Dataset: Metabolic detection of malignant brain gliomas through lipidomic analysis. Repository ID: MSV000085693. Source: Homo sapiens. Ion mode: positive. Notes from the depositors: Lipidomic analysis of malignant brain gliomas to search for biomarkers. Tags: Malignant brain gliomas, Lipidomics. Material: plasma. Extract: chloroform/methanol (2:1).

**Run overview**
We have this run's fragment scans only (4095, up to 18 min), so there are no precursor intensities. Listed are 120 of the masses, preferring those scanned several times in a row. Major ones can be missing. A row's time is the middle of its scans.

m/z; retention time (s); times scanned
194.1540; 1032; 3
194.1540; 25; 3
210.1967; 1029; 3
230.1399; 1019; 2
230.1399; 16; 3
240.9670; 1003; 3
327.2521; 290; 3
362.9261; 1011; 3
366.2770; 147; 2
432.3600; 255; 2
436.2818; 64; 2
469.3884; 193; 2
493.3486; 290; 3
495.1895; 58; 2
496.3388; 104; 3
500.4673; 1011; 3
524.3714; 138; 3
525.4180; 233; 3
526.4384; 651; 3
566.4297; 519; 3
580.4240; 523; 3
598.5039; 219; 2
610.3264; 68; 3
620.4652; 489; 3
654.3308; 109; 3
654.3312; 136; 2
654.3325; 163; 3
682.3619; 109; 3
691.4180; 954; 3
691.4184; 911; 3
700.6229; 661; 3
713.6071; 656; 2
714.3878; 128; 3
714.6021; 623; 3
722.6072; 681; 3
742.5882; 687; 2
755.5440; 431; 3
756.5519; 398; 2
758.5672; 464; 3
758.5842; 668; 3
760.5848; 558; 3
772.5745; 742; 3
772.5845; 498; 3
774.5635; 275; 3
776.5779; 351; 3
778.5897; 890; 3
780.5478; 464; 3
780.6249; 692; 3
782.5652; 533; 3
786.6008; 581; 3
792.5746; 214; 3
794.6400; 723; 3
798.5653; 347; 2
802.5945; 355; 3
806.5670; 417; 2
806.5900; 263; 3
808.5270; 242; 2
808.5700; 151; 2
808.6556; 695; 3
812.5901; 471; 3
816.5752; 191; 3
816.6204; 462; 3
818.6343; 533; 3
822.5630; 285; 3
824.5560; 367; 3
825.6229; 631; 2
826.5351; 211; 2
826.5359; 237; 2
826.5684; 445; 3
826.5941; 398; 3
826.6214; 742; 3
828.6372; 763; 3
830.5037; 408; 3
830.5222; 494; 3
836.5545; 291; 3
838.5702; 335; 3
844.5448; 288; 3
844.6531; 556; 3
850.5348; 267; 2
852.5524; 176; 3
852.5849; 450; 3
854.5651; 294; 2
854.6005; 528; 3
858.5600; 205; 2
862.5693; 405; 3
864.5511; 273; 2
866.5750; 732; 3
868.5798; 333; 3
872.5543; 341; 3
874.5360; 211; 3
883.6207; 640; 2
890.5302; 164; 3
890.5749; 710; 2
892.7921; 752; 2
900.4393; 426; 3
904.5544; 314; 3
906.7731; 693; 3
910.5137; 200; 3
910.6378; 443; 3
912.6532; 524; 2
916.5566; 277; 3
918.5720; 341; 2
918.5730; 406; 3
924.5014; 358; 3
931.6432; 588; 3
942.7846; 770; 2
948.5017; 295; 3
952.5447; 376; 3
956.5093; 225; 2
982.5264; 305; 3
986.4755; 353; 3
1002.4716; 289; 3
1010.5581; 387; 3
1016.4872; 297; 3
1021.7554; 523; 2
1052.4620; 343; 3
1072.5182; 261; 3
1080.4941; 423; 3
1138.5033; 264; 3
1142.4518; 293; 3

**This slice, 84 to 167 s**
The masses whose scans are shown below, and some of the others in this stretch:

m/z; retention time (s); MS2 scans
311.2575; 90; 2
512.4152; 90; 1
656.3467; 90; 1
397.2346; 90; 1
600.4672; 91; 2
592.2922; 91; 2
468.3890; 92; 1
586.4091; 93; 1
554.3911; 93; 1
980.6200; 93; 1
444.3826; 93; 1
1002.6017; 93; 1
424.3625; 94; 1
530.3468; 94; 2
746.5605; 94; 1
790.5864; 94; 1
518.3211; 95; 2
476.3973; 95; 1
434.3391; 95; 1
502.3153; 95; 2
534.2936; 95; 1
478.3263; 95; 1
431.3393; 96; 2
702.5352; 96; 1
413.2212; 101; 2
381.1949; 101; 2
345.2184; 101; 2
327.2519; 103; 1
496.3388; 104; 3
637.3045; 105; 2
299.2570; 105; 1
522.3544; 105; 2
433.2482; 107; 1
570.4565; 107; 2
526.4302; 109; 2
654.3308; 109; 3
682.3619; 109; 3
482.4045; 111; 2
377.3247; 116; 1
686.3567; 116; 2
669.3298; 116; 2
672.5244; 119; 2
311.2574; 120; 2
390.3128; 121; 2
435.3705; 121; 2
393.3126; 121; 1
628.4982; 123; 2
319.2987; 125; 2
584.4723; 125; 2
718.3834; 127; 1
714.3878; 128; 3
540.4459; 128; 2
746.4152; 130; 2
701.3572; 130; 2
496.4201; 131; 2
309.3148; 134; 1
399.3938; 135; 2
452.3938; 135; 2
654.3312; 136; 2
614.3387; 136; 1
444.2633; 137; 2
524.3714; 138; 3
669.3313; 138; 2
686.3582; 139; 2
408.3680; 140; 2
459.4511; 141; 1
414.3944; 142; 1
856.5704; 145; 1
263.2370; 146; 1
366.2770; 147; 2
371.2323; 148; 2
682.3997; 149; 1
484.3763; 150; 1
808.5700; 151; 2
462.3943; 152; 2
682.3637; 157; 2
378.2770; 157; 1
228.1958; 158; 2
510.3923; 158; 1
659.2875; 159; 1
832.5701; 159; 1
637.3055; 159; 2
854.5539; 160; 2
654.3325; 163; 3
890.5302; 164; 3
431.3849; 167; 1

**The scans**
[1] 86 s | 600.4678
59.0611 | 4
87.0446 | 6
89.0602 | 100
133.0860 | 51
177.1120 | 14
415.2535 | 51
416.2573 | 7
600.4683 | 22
Likely Polidocanol, CCCCCCCCCCCCOCCOCCOCCOCCOCCOCCOCCOCCOCCO or a close isomer (C30H62O10, [M+NH4]+). Estimated probability 0.72.
Assigned peaks:
- 600.4683 = C30H66NO10+ precursor
- 415.2535 = C18H39O10+
- 177.1120 = C8H17O4+
- 133.0860 = C6H13O3+
- 89.0602 = C4H9O2+
- 87.0446 = C4H7O2+

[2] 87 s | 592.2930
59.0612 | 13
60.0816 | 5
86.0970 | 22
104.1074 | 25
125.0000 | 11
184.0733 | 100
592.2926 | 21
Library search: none. Formula: undetermined. Low-mass fragments fit 104.1074 C5H14NO+, 86.0970 C5H12N+, 60.0816 C3H10N+, 59.0612 C2H7N2+. Commonly read as 104.1074 (choline), though other structures fit.

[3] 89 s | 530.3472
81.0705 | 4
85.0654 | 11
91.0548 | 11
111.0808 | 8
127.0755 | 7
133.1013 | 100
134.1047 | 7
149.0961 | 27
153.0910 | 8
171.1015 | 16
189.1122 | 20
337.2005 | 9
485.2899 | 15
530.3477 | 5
C31H48NO6+; most likely C31H44O6 as [M+NH4]+. No structure assigned. Estimated probability 0.89. Class: Benzene and substituted derivatives.
Assigned peaks:
- 530.3477 = C31H48NO6+ precursor
- 485.2899 = C29H41O6+ loss of C2H7N
- 337.2005 = C19H29O5+
- 189.1122 = C9H17O4+
- 171.1015 = C9H15O3+
- 153.0910 = C9H13O2+
- 149.0961 = C10H13O+
- 133.1013 = C10H13+
- 127.0755 = C7H11O2+
- 111.0808 = C7H11O+
- 91.0548 = C7H7+
- 85.0654 = C5H9O+
- 81.0705 = C6H9+

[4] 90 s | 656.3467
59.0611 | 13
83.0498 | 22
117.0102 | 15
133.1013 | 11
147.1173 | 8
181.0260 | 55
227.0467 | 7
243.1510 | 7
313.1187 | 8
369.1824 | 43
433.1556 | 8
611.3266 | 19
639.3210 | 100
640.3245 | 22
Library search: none. Formula: undetermined. Precursor loses NH3 to 639.3210, CH3NO to 611.3266. Low-mass fragments fit 147.1173 C11H15+, 133.1013 C10H13+, 83.0498 C5H7O+, 59.0611 C2H7N2+.

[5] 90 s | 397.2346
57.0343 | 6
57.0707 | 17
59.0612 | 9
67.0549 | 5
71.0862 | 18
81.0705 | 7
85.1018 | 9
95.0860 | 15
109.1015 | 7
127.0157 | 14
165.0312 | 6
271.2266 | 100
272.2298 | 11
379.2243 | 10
C18H38O7P+; most likely C18H37O7P as [M+H]+. No structure assigned. Estimated probability 0.80.
Chance of each structure for C18H37O7P [M+H]+:
- CCCCCCCCCCCCC(=O)OCC(O)COP(=O)(OC)OC (in silico): 0.08
- CCCCCCCCCCCCC(=O)OCC(O)COP(=O)(O)OCC (in silico): 0.05
- none of these: 0.87
Assigned peaks:
- 379.2243 = C18H36O6P+ loss of H2O
- 271.2266 = C16H31O3+
- 165.0312 = C5H10O4P+
- 127.0157 = C2H8O4P+
- 109.1015 = C8H13+
- 95.0860 = C7H11+
- 85.1018 = C6H13+
- 81.0705 = C6H9+
- 71.0862 = C5H11+
- 67.0549 = C5H7+
- 57.0707 = C4H9+
- 57.0343 = C3H5O+

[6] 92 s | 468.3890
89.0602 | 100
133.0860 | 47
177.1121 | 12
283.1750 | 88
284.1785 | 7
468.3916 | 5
C24H54NO7+; most likely C24H50O7 as [M+NH4]+. No structure assigned. Estimated probability 0.84.
Chance of each structure for C24H50O7 [M+NH4]+:
- Hexaethylene glycol monododecyl ether, CCCCCCCCCCCCOCCOCCOCCOCCOCCOCCO: 0.38
- CCCCCCCCCCC(C)OCCOCCOCCOCCOCCOCCO (in silico): 0.05
- none of these: 0.57
Assigned peaks:
- 468.3916 = C24H54NO7+ precursor
- 283.1750 = C12H27O7+

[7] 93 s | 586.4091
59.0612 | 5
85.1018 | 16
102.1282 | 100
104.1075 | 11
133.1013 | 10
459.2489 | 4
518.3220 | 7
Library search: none. Ranked ion formulas (unconfirmed): C35H56NO6+, score 0.37. Low-mass fragments fit 133.1013 C10H13+, 104.1075 C5H14NO+, 102.1282 C6H16N+, 85.1018 C6H13+, 59.0612 C2H7N2+.

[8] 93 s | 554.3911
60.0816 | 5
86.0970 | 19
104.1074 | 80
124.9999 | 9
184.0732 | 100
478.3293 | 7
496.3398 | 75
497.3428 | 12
C26H57N3O7P+; most likely C26H53N2O7P as [M+NH4]+. No structure assigned. Estimated probability 0.72.
Assigned peaks:
- 496.3398 = C24H51NO7P+ loss of C2H6N2
- 478.3293 = C24H49NO6P+ loss of C2H8N2O
- 124.9999 = C2H6O4P+
- 104.1074 = C5H14NO+
- 86.0970 = C5H12N+
- 60.0816 = C3H10N+

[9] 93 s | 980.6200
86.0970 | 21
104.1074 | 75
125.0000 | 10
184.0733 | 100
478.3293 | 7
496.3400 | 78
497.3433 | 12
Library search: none. Formula: undetermined. Low-mass fragments fit 104.1074 C5H14NO+, 86.0970 C5H12N+. Commonly read as 104.1074 (choline), though other structures fit.

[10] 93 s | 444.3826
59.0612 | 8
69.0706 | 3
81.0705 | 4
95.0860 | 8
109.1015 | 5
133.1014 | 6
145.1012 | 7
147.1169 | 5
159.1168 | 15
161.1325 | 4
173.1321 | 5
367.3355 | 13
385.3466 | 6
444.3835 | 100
C29H50NO2+; most likely C29H49NO2 as [M+H]+. No structure assigned. Estimated probability 0.75. Class: Steroids and steroid derivatives.
Chance of each structure for C29H49NO2 [M+H]+:
- CC(=O)NC1CCC2(C)C(C1)C(=O)CC1C2CCC2(C)C(C(C)CCCC(C)C)CCC12 (in silico): 0.05
- CC(=O)NC1CCC2(C)C3CCC4(C)C(C(C)CCCC(C)C)CCC4C3CC3OC32C1 (in silico): 0.04
- CC(=O)NC1CCC2(C)C(CCC3C2CCC2(C)C3CC(=O)C2C(C)CCCC(C)C)C1: 0.03
- none of these: 0.88
Assigned peaks:
- 444.3835 = C29H50NO2+ precursor
- 385.3466 = C27H45O+ loss of C2H5NO
- 367.3355 = C27H43+ loss of C2H7NO2
- 173.1321 = C13H17+
- 161.1325 = C12H17+
- 159.1168 = C12H15+
- 147.1169 = C11H15+
- 145.1012 = C11H13+
- 133.1014 = C10H13+
- 109.1015 = C8H13+
- 95.0860 = C7H11+
- 81.0705 = C6H9+
- 69.0706 = C5H9+

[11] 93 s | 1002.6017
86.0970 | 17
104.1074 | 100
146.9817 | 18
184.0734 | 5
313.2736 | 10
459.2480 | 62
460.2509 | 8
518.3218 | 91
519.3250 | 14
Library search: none. Formula: undetermined. Low-mass fragments fit 104.1074 C5H14NO+, 86.0970 C5H12N+. Commonly read as 104.1074 (choline), though other structures fit.

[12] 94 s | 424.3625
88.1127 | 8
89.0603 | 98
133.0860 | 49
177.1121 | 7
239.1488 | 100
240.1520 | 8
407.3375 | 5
Likely Laureth-5, CCCCCCCCCCCCOCCOCCOCCOCCOCCO or a close isomer (C22H46O6, [M+NH4]+). Estimated probability 0.78. Class: Organooxygen compounds.
Chance of each structure for C22H46O6 [M+NH4]+:
- Laureth-5, CCCCCCCCCCCCOCCOCCOCCOCCOCCO: 0.49
- CCCCCCCCCCC(C)OCCOCCOCCOCCOCCO: 0.17
- CCCCCCCCCC(CC)OCCOCCOCCOCCOCCO: 0.09
- CCCCCCCC(CCCC)OCCOCCOCCOCCOCCO: 0.04
- none of these: 0.21
Assigned peaks:
- 407.3375 = C22H47O6+ loss of NH3
- 239.1488 = C10H23O6+

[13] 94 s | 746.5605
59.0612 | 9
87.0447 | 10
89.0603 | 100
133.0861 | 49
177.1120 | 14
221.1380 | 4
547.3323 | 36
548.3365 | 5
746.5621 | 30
Ion formula probably C37H80NO13+. Estimated probability 0.66. Class: Organooxygen compounds.
Chance of each structure for C37H76O13 [M+NH4]+:
- CCCCCCCCCCCCCOCCOCCOCCOCCOCCOCCOCCOCCOCCOCCOCCOCCO: 0.16
- CCCCCCCCCCCC(C)OCCOCCOCCOCCOCCOCCOCCOCCOCCOCCOCCOCCO (in silico): 0.06
- none of these: 0.78
Assigned peaks:
- 746.5621 = C37H80NO13+ precursor
- 547.3323 = C24H51O13+
- 221.1380 = C10H21O5+
- 177.1120 = C8H17O4+
- 133.0861 = C6H13O3+
- 89.0603 = C4H9O2+
- 87.0447 = C4H7O2+

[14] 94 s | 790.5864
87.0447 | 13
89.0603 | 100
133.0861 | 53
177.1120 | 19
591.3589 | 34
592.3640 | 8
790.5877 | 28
C39H84NO14+; most likely C39H80O14 as [M+NH4]+. No structure assigned. Estimated probability 0.77. Class: Organooxygen compounds.
Assigned peaks:
- 790.5877 = C39H84NO14+ precursor
- 591.3589 = C26H55O14+
- 177.1120 = C8H17O4+
- 133.0861 = C6H13O3+
- 89.0603 = C4H9O2+
- 87.0447 = C4H7O2+

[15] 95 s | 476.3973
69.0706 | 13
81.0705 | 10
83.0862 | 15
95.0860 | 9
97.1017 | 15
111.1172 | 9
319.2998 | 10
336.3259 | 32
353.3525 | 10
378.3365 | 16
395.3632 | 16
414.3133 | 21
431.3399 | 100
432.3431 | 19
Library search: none. Formula: undetermined. Precursor loses C2H7N to 431.3399. Low-mass fragments fit 111.1172 C8H15+, 97.1017 C7H13+, 95.0860 C7H11+, 83.0862 C6H11+, 81.0705 C6H9+, 69.0706 C5H9+.

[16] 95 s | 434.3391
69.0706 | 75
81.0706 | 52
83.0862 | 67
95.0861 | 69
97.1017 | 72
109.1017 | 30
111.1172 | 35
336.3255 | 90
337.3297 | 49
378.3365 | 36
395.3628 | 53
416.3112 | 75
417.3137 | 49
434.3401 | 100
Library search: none. Ranked ion formulas (unconfirmed): C30H44NO+, score 0.33. Precursor loses NH3 to 417.3137. Low-mass fragments fit 111.1172 C8H15+, 109.1017 C8H13+, 97.1017 C7H13+, 95.0861 C7H11+, 83.0862 C6H11+, 81.0706 C6H9+, 69.0706 C5H9+.

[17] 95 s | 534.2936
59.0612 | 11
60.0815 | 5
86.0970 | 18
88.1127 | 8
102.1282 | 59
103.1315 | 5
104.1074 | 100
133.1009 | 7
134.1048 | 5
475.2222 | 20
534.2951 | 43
Likely the lipid LPC 16:0 (C24H50NO7P, [M+K]+). Estimated probability 0.80.
Assigned peaks:
- 534.2951 = C24H50KNO7P+ precursor
- 475.2222 = C21H41KO7P+ loss of C3H9N
- 133.1009 = C10H13+
- 104.1074 = C5H14NO+
- 102.1282 = C6H16N+
- 88.1127 = C5H14N+
- 86.0970 = C5H12N+
- 60.0815 = C3H10N+

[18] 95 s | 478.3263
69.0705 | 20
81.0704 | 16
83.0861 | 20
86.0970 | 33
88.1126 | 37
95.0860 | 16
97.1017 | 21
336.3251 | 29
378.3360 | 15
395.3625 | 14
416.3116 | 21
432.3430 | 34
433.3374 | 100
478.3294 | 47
Ion formula probably C24H49NO6P+. Estimated probability 0.89. Class: Glycerophospholipids. This scan alone may not settle the call.
Assigned peaks:
- 478.3294 = C24H49NO6P+ precursor
- 378.3360 = C24H44NO2+
- 336.3251 = C22H42NO+
- 97.1017 = C7H13+
- 95.0860 = C7H11+
- 88.1126 = C5H14N+
- 86.0970 = C5H12N+
- 83.0861 = C6H11+
- 81.0704 = C6H9+
- 69.0705 = C5H9+

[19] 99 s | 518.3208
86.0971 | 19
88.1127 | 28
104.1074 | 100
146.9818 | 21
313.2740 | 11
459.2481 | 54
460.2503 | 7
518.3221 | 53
Elutes with scan 17, and the two masses fit one molecule, C24H50NO7P, as [M+K]+ there and [M+Na]+ here. Lipid LPC 16:0 (C24H50NO7P, [M+Na]+), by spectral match.
Assigned peaks:
- 518.3221 = C24H50NNaO7P+ precursor
- 459.2481 = C21H41NaO7P+ loss of C3H9N
- 313.2740 = C19H37O3+
- 146.9818 = C2H5NaO4P+
- 104.1074 = C5H14NO+
- 86.0971 = C5H12N+

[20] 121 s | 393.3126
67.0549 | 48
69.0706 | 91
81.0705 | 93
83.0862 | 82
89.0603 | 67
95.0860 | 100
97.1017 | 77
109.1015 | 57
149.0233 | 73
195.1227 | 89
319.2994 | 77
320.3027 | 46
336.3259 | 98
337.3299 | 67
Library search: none. Formula: undetermined. Low-mass fragments fit 109.1015 C8H13+, 97.1017 C7H13+, 95.0860 C7H11+, 89.0603 C4H9O2+, 83.0862 C6H11+, 81.0705 C6H9+, 69.0706 C5H9+, 67.0549 C5H7+. Commonly read as 89.0603 (polyethylene glycol unit), though other structures fit.

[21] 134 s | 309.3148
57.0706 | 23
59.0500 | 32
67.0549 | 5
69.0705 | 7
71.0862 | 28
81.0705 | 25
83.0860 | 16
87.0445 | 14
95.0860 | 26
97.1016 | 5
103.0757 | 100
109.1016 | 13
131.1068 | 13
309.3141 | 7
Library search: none. Formula: undetermined. Low-mass fragments fit 109.1016 C8H13+, 95.0860 C7H11+, 87.0445 C4H7O2+, 83.0860 C6H11+, 81.0705 C6H9+, 71.0862 C5H11+, 69.0705 C5H9+, 67.0549 C5H7+, 59.0500 C3H7O+, 57.0706 C4H9+.

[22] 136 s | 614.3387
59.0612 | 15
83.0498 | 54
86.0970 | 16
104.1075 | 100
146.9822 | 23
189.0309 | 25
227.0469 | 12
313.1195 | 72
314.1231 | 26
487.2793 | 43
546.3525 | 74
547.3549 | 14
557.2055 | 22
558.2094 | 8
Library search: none. Formula: undetermined. Low-mass fragments fit 104.1075 C5H14NO+, 86.0970 C5H12N+, 83.0498 C5H7O+, 59.0612 C2H7N2+. Commonly read as 104.1075 (choline), though other structures fit.

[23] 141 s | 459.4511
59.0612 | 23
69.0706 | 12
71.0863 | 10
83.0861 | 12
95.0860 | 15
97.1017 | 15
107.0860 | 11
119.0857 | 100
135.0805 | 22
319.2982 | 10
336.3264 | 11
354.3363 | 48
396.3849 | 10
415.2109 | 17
Ion formula probably C27H59N2O3+. Estimated probability 0.53.
Assigned peaks:
- 396.3849 = C25H50NO2+
- 319.2982 = C17H39N2O3+
- 135.0805 = C9H11O+
- 119.0857 = C9H11+
- 107.0860 = C8H11+
- 97.1017 = C7H13+
- 95.0860 = C7H11+
- 83.0861 = C6H11+
- 71.0863 = C5H11+
- 69.0706 = C5H9+
- 59.0612 = C2H7N2+

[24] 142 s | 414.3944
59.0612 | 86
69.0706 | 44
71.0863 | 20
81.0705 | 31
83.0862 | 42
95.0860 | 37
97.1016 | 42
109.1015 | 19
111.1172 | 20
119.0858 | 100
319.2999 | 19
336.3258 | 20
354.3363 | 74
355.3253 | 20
Ion formula probably C25H52NO3+. Estimated probability 0.73.
Assigned peaks:
- 354.3363 = C22H44NO2+ loss of C3H8O
- 336.3258 = C22H42NO+
- 319.2999 = C22H39O+
- 119.0858 = C9H11+
- 111.1172 = C8H15+
- 109.1015 = C8H13+
- 97.1016 = C7H13+
- 95.0860 = C7H11+
- 83.0862 = C6H11+
- 81.0705 = C6H9+
- 71.0863 = C5H11+
- 69.0706 = C5H9+

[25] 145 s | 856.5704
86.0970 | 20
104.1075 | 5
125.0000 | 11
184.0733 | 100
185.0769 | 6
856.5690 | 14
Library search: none. Formula: undetermined. Low-mass fragments fit 104.1075 C5H14NO+, 86.0970 C5H12N+.

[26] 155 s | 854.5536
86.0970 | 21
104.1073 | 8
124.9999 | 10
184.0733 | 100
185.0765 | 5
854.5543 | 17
A weak lead: PC 38:6;O3, C46H80NO11P, [M+H]+. Estimated probability 0.64.
Assigned peaks:
- 854.5543 = C46H81NO11P+ precursor
- 124.9999 = C2H6O4P+
- 104.1073 = C5H14NO+
- 86.0970 = C5H12N+

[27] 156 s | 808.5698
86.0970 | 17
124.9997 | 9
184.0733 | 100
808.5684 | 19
C42H83NO11P+; most likely C42H82NO11P as [M+H]+. No structure assigned. Estimated probability 0.88. Class: Glycerophospholipids.
Assigned peaks:
- 808.5684 = C42H83NO11P+ precursor
- 124.9997 = C2H6O4P+
- 86.0970 = C5H12N+

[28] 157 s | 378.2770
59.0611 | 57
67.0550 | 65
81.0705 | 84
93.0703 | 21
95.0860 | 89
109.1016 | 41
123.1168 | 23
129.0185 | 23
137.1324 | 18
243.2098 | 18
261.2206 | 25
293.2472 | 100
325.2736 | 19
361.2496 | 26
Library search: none. Ranked ion formulas (unconfirmed): C21H36N3O3+, score 0.59. Top candidate: [M+H]+ of C21H35N3O3. Assuming C21H36N3O3+: peaks explained: 361.2496 C21H33N2O3+, 293.2472 C19H33O2+, 243.2098 C18H27+, 137.1324 C10H17+, 123.1168 C9H15+, 109.1016 C8H13+, 95.0860 C7H11+, 93.0703 C7H9+, 81.0705 C6H9+, 67.0550 C5H7+, 59.0611 C2H7N2+.

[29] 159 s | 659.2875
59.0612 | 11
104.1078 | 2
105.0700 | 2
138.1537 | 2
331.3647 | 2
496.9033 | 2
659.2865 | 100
Ion formula probably C33H50NaO8P2+. This ion alone may not settle the call.

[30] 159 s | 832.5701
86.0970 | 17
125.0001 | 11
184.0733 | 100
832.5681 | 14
Ion formula probably C44H83NO11P+. Estimated probability 0.72. Class: Glycerophospholipids.
Assigned peaks:
- 832.5681 = C44H83NO11P+ precursor
- 125.0001 = C2H6O4P+
- 86.0970 = C5H12N+

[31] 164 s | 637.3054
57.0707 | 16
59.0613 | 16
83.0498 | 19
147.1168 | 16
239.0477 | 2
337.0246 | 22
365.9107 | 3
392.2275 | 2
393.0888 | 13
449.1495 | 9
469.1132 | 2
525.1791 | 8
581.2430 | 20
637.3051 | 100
Ion formula probably C33H51O8P2+. Estimated probability 0.51.
Assigned peaks:
- 637.3051 = C33H51O8P2+ precursor
- 581.2430 = C29H43O8P2+ loss of C4H8
- 525.1791 = C25H35O8P2+
- 449.1495 = C19H31O8P2+
- 393.0888 = C15H23O8P2+
- 337.0246 = C11H15O8P2+
- 239.0477 = C11H12O4P+
- 147.1168 = C11H15+
- 83.0498 = C5H7O+
- 57.0707 = C4H9+

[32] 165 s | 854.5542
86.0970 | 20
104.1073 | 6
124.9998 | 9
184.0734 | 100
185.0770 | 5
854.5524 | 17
A weak lead: PC 38:6;O3, C46H80NO11P, [M+H]+. Estimated probability 0.64.
Assigned peaks:
- 854.5524 = C46H81NO11P+ precursor
- 124.9998 = C2H6O4P+
- 104.1073 = C5H14NO+
- 86.0970 = C5H12N+

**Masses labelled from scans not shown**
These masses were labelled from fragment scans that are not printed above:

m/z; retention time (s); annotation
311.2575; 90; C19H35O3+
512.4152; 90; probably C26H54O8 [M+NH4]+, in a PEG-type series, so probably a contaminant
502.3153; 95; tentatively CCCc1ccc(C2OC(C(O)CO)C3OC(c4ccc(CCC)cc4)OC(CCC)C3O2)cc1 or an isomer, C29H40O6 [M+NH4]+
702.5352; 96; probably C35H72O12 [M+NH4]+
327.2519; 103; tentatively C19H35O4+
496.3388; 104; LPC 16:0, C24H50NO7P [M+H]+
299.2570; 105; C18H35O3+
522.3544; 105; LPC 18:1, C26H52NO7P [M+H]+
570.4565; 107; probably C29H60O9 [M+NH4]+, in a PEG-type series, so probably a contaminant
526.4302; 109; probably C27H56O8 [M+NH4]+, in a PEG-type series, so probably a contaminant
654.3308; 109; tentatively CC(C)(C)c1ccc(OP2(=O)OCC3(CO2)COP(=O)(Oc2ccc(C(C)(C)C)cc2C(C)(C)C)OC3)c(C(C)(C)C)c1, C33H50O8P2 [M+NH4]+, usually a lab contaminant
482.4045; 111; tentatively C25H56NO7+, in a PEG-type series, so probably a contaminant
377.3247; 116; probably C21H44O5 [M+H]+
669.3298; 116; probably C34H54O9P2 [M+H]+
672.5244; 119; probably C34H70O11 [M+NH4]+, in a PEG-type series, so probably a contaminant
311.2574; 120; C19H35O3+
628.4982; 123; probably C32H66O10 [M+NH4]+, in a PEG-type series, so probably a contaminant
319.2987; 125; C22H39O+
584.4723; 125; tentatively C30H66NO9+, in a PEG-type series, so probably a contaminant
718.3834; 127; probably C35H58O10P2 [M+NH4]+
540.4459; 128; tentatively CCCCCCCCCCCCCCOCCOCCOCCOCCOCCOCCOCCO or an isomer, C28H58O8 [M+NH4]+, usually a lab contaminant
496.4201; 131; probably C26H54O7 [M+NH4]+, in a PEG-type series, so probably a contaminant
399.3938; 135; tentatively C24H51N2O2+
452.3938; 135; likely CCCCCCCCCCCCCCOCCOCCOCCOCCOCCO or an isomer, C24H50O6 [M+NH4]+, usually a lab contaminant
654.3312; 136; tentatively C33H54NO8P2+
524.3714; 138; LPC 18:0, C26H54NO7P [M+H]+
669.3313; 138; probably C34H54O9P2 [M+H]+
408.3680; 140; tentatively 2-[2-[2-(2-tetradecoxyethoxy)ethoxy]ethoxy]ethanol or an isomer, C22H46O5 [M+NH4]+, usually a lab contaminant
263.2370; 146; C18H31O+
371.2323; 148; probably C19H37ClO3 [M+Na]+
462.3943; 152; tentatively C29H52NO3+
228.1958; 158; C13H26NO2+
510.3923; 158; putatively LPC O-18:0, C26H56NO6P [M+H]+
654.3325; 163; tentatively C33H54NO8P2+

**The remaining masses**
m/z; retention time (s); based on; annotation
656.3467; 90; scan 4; no label
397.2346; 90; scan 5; probably C18H37O7P [M+H]+
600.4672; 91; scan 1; likely Polidocanol or an isomer, C30H62O10 [M+NH4]+, usually a lab contaminant
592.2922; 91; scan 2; no label
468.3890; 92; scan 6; probably C24H50O7 [M+NH4]+, in a PEG-type series, so probably a contaminant
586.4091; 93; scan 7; no label
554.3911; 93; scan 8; probably C26H53N2O7P [M+NH4]+
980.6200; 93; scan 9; no label
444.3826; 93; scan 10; probably C29H49NO2 [M+H]+
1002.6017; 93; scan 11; no label
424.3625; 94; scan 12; likely Laureth-5 or an isomer, C22H46O6 [M+NH4]+, usually a lab contaminant
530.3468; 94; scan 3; probably C31H44O6 [M+NH4]+
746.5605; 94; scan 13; tentatively C37H80NO13+
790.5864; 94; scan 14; probably C39H80O14 [M+NH4]+
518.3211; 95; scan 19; putatively LPC 16:0, C24H50NO7P [M+Na]+
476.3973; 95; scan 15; no label
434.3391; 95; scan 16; no label
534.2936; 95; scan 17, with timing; probably [M+K]+ of the molecule that gives 518.3211 (putatively LPC 16:0)
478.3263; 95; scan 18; tentatively C24H49NO6P+
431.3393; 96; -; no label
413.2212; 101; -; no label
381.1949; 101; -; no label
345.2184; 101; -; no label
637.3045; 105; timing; probably [M+H]+ of the molecule that gives 654.3308 (C33H50O8P2), usually a lab contaminant
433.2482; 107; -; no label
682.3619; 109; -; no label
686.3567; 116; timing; probably [M+NH4]+ of the molecule that gives 669.3298 (C34H54O9P2)
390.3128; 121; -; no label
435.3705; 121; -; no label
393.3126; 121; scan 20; no label
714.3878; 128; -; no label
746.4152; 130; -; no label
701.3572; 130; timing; probably [M+H]+ of the molecule that gives 718.3834 (C35H58O10P2)
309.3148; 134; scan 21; no label
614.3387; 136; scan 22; no label
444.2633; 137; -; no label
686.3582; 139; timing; probably [M+NH4]+ of the molecule that gives 669.3313 (C34H54O9P2)
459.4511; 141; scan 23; tentatively C27H59N2O3+
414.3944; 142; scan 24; tentatively C25H52NO3+
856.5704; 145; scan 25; no label
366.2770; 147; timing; probably [M+NH4]+ of the molecule that gives 371.2323 (C19H37ClO3)
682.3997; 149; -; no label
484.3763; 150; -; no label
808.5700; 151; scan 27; probably C42H82NO11P [M+H]+
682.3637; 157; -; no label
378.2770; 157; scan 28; no label
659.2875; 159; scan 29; tentatively C33H50NaO8P2+
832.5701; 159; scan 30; tentatively C44H83NO11P+
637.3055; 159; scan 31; tentatively C33H51O8P2+
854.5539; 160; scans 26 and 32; tentatively PC 38:6;O3, C46H80NO11P [M+H]+
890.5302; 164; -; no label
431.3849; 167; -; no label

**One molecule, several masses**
- At 95 s, 2 masses probably come from one molecule, putatively LPC 16:0 (C24H50NO7P): 518.3211 [M+Na]+ and 534.2936 [M+K]+.
- At 109 s, 2 masses probably come from one molecule, tentatively CC(C)(C)c1ccc(OP2(=O)OCC3(CO2)COP(=O)(Oc2ccc(C(C)(C)C)cc2C(C)(C)C)OC3)c(C(C)(C)C)c1 (C33H50O8P2), usually a lab contaminant: 654.3308 [M+NH4]+ and 637.3045 [M+H]+.
- At 116 s, 2 masses probably come from one molecule, C34H54O9P2: 669.3298 [M+H]+ and 686.3567 [M+NH4]+.
- At 127 s, 2 masses probably come from one molecule, C35H58O10P2: 718.3834 [M+NH4]+ and 701.3572 [M+H]+.
- At 138 s, 2 masses probably come from one molecule, C34H54O9P2: 669.3313 [M+H]+ and 686.3582 [M+NH4]+.
- At 148 s, 2 masses probably come from one molecule, C19H37ClO3: 371.2323 [M+Na]+ and 366.2770 [M+NH4]+.